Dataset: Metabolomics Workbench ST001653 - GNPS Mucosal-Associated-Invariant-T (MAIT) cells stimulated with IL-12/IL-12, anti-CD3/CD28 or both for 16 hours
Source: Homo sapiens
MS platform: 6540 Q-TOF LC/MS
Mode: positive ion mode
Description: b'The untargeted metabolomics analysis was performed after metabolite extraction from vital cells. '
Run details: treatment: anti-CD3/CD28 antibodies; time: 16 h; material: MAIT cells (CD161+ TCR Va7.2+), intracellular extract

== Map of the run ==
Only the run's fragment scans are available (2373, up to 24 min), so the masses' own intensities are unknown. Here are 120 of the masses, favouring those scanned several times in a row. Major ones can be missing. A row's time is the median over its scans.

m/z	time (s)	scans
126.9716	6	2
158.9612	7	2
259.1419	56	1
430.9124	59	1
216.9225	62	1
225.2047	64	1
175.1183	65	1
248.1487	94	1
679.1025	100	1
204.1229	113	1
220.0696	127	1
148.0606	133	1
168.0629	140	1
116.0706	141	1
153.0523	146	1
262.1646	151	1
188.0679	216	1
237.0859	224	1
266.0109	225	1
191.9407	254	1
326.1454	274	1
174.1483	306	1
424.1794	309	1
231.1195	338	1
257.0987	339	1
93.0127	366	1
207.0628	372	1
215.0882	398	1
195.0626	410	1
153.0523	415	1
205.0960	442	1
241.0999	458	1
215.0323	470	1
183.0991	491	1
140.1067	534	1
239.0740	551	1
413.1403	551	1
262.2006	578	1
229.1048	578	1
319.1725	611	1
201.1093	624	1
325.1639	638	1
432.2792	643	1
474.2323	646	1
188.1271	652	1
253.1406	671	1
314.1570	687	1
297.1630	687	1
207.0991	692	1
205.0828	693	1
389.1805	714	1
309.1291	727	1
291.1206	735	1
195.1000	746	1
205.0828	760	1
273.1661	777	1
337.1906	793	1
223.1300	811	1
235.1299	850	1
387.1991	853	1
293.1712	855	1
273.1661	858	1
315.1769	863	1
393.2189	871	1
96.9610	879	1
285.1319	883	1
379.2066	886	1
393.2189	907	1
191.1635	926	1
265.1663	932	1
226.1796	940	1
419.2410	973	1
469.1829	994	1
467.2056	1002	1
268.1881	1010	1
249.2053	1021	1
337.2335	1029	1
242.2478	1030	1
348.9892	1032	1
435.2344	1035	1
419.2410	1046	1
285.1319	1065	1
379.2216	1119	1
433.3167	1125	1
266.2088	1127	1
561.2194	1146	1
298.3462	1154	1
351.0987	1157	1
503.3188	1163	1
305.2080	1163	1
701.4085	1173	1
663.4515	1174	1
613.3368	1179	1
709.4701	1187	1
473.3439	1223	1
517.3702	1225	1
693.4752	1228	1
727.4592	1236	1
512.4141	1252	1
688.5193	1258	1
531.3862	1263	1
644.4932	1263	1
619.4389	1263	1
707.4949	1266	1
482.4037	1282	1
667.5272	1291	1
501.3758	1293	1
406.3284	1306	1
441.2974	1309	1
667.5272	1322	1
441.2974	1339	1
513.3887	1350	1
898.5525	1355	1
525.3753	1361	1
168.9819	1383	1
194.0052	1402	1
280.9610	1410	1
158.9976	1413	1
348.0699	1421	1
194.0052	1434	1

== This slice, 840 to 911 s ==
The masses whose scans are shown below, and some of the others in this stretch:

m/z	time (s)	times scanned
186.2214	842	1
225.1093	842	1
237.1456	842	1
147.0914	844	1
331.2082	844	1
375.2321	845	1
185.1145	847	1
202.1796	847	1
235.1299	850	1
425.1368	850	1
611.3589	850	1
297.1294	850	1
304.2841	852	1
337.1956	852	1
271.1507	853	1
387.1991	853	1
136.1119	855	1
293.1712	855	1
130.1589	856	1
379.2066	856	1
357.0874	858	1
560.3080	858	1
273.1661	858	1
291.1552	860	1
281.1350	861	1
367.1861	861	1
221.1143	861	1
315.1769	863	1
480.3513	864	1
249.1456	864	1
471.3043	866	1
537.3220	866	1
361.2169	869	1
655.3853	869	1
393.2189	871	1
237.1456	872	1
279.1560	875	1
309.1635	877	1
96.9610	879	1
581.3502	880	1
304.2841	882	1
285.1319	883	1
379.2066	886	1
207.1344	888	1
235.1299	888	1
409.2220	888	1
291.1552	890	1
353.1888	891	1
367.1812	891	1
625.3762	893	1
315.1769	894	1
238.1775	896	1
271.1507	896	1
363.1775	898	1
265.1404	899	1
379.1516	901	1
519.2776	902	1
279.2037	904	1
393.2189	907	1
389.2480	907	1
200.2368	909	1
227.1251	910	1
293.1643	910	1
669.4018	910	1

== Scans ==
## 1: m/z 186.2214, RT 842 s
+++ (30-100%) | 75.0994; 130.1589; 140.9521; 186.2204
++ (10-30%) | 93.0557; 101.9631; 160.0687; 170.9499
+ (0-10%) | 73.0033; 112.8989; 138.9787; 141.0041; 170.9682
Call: Ion formula C12H28N+; adduct and structure open. Some main peaks are unassigned, so the spectrum may be mixed.

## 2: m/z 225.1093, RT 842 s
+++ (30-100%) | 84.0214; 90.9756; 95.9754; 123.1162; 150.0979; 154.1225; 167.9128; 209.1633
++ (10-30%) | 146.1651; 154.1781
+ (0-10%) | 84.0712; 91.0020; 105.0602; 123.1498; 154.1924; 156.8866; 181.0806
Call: Best ion formula, uncertain: C10H18NaO4+. A better scan would help confirm this. Some main peaks are unassigned, so the spectrum may be mixed.

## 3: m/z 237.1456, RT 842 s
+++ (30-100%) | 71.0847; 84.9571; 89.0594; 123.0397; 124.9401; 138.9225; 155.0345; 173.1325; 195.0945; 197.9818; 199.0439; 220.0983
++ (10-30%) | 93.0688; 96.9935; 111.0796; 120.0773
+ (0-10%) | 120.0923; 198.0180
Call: Small ions: 93.0688 C7H9+, 89.0594 C4H9O2+, 71.0847 C5H11+.

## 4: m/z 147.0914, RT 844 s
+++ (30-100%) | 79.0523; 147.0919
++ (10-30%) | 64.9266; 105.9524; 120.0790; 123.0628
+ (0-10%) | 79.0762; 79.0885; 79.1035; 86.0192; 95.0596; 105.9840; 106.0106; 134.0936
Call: Ion formula C9H11N2+; adduct and structure open. A better scan would help confirm this. Some main peaks are unassigned, so the spectrum may be mixed.

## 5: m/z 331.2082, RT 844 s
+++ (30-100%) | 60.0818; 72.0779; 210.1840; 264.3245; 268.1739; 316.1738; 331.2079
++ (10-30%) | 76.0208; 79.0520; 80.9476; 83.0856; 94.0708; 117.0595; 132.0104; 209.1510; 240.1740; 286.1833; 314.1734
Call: Small ions: 83.0856 C6H11+.

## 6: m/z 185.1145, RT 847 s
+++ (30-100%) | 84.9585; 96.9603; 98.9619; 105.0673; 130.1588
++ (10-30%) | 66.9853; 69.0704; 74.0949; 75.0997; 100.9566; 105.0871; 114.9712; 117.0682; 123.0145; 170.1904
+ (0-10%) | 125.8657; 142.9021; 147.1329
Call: Unknown.

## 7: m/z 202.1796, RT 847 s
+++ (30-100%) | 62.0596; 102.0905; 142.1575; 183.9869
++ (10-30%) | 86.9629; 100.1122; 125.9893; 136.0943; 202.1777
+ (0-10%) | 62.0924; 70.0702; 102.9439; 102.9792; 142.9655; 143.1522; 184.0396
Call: [M+H]+ of C11H23NO2; best candidate, uncertain: 4-Hydroxy-1-(2-hydroxyethyl)-2,2,6,6-tetramethylpiperidine, CC1(C)CC(O)CC(C)(C)N1CCO.

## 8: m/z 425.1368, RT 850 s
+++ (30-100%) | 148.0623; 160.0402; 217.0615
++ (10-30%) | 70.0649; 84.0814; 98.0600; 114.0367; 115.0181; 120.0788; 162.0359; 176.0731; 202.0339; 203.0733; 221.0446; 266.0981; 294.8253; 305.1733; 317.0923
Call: Best ion formula, uncertain: C19H25N2O7S+. A better scan would help confirm this.
Assigned peaks: 70.0649 C4H8N+ | 84.0814 C5H10N+ | 98.0600 C5H8NO+ | 114.0367 C5H8NS+ | 148.0623 C8H8N2O+• | 176.0731 C7H14NO2S+ | 202.0339 C7H8NO6+ | 203.0733 C9H15O3S+ | 217.0615 C11H9N2O3+ | 221.0446 C11H9O5+ | 266.0981 C17H16NS+ | 305.1733 C18H25O4+ | 317.0923 C19H13N2O3+

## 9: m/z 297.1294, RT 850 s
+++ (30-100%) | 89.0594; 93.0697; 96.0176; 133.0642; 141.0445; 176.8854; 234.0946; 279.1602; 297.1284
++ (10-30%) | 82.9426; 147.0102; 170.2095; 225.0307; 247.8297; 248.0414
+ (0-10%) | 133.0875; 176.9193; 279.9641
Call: Small ions: 93.0697 C7H9+, 89.0594 C4H9O2+.

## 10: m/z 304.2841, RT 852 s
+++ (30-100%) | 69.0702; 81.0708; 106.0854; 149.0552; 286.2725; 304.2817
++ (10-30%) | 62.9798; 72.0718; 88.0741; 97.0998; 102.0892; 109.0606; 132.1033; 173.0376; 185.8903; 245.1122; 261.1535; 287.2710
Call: Precursor loses H2O to 286.2725. Small ions: 106.0854 C4H12NO2+, 69.0702 C5H9+.

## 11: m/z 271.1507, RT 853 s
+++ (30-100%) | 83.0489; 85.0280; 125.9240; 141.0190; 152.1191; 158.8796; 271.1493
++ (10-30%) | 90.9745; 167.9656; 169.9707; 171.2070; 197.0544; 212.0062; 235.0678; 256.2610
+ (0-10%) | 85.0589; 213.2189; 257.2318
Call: No confident match or formula.

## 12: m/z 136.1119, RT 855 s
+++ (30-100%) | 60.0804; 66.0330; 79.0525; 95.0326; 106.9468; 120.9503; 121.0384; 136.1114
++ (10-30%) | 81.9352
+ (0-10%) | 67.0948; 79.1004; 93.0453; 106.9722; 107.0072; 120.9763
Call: Best ion formula, uncertain: C9H14N+. Some main peaks are unassigned, so the spectrum may be mixed.

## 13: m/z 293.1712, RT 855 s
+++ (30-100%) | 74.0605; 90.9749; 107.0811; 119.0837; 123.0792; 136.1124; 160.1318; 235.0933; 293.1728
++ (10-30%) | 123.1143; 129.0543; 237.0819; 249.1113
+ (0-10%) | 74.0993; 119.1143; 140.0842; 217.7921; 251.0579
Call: Small ions: 107.0811 C3H11N2O2+, 74.0605 C3H8NO+.

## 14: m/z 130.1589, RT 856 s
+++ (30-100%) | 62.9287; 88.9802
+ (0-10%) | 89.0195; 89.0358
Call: Ion formula C8H20N+; adduct and structure open. Some main peaks are unassigned, so the spectrum may be mixed.

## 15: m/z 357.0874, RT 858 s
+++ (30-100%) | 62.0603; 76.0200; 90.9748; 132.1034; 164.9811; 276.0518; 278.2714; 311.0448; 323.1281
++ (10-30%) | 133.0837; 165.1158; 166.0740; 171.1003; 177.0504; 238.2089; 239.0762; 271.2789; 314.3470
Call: Best ion formula, uncertain: C16H18N2NaO4S+. A better scan would help confirm this. Some main peaks are unassigned, so the spectrum may be mixed.

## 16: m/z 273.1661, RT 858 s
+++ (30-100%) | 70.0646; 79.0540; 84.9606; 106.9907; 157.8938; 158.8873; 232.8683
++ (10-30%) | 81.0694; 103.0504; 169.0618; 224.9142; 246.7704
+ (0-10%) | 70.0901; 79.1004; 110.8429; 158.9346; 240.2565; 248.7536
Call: Small ions: 81.0694 C6H9+, 79.0540 C6H7+, 70.0646 C4H8N+.

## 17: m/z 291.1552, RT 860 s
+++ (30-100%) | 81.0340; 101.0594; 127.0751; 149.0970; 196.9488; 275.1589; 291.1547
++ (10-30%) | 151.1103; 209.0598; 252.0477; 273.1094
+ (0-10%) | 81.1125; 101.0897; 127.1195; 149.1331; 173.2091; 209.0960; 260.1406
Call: Small ions: 149.1331 C11H17+, 81.0340 C5H5O+.

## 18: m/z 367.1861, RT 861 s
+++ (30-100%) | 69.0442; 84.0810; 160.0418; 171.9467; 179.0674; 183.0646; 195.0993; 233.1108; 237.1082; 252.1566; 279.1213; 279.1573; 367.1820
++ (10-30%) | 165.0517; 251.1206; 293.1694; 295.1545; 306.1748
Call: Small ions: 84.0810 C5H10N+, 69.0442 C3H5N2+.

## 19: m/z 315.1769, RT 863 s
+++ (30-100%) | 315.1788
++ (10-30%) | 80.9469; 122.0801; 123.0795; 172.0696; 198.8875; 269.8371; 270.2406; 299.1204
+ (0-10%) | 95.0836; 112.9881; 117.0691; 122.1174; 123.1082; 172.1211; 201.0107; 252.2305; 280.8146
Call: Small ions: 122.0801 C4H12NO3+, 117.0691 C9H9+.

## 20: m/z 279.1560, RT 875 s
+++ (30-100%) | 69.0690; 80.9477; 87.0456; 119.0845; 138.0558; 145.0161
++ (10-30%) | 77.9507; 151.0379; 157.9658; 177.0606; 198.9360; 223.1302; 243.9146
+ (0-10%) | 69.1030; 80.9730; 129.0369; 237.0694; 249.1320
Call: Small ions: 69.0690 C5H9+.

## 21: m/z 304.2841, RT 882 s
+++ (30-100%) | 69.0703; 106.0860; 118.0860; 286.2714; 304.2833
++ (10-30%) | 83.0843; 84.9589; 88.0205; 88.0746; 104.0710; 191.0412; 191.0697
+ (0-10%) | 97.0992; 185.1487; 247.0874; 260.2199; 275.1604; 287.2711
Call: Ion formula C17H38NO3+; adduct and structure open.
Assigned peaks: 69.0703 C5H9+ | 88.0746 C4H10NO+ | 104.0710 C4H10NO2+ | 106.0860 C4H12NO2+ | 118.0860 C5H12NO2+ | 304.2833 C17H38NO3+ (precursor)

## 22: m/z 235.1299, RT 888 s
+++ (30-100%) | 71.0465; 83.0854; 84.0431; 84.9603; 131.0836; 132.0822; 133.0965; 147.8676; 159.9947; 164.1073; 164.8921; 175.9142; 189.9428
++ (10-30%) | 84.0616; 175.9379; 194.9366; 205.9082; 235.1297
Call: Best ion formula, uncertain: C12H20NaO3+. Another ion of the same compound would help confirm this. Some main peaks are unassigned, so the spectrum may be mixed.

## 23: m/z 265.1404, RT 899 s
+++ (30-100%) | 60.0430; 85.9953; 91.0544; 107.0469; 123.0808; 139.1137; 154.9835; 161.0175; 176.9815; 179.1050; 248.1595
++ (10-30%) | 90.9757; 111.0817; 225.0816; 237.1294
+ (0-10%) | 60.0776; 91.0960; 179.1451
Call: Small ions: 123.0808 C8H11O+.

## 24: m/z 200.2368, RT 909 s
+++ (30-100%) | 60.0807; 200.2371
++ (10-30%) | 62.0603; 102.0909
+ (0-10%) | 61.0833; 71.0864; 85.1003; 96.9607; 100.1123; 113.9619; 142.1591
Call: C13H30N+; most likely C13H30N as [M]+. No structure assigned. Likely class: Organonitrogen compounds.
Possible structures for C13H30N [M]+ (probability): decyltrimethylammonium ion, CCCCCCCCCC[N+](C)(C)C, p=46% | other, p=54%
Assigned peaks: 60.0807 C3H10N+ | 71.0864 C5H11+ | 85.1003 C6H13+ | 142.1591 C9H20N+ | 200.2371 C13H30N+ (precursor)

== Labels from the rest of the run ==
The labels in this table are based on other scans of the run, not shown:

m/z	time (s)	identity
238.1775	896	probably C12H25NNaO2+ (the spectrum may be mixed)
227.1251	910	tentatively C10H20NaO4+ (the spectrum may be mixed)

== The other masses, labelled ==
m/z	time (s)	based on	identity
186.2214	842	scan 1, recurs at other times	probably C12H28N+ (the spectrum may be mixed) (perhaps background, or a peak's tail)
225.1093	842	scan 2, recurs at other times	tentatively C10H18NaO4+ (the spectrum may be mixed) (perhaps background, or a peak's tail)
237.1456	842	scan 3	unlabelled
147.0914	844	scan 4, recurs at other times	probably C9H11N2+ (the spectrum may be mixed) (perhaps background, or a peak's tail)
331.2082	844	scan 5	unlabelled
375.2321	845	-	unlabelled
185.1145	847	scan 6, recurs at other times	unlabelled (perhaps background, or a peak's tail)
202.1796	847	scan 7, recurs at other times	tentatively 4-Hydroxy-1-(2-hydroxyethyl)-2,2,6,6-tetramethylpiperidine, C11H23NO2 [M+H]+, usually a lab contaminant (perhaps background, or a peak's tail)
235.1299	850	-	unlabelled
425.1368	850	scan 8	tentatively C19H25N2O7S+
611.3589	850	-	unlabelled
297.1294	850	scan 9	unlabelled
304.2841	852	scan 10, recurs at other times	unlabelled (perhaps background, or a peak's tail)
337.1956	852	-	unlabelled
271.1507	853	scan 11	unlabelled
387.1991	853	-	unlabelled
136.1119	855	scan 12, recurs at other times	tentatively C9H14N+ (the spectrum may be mixed) (perhaps background, or a peak's tail)
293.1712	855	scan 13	unlabelled
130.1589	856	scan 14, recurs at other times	probably C8H20N+ (the spectrum may be mixed) (perhaps background, or a peak's tail)
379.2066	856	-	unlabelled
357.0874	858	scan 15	tentatively C16H18N2NaO4S+ (the spectrum may be mixed)
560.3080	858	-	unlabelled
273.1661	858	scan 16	unlabelled
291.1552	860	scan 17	unlabelled
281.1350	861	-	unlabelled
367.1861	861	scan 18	unlabelled
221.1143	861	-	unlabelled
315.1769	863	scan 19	unlabelled
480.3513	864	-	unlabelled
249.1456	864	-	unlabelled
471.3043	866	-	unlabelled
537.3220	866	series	likely an ethoxylated polymer, in a series with steps of C2H4O
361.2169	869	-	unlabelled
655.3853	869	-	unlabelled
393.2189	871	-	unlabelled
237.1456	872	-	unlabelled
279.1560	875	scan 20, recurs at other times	unlabelled (perhaps background, or a peak's tail)
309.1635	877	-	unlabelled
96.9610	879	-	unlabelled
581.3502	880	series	likely an ethoxylated polymer, in a series with steps of C2H4O
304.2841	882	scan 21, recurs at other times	C17H38NO3+ (perhaps background, or a peak's tail)
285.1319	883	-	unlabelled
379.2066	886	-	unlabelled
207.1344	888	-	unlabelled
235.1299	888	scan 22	tentatively C12H20NaO3+ (the spectrum may be mixed)
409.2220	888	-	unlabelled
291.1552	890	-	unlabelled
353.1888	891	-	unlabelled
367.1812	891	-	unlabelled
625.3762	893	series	likely an ethoxylated polymer, in a series with steps of C2H4O
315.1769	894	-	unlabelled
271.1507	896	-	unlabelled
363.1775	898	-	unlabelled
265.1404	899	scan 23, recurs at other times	unlabelled (perhaps background, or a peak's tail)
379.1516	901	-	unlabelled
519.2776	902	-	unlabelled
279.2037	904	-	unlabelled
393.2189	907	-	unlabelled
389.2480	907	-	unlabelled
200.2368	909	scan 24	probably C13H30N [M]+
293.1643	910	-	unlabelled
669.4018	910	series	likely an ethoxylated polymer, in a series with steps of C2H4O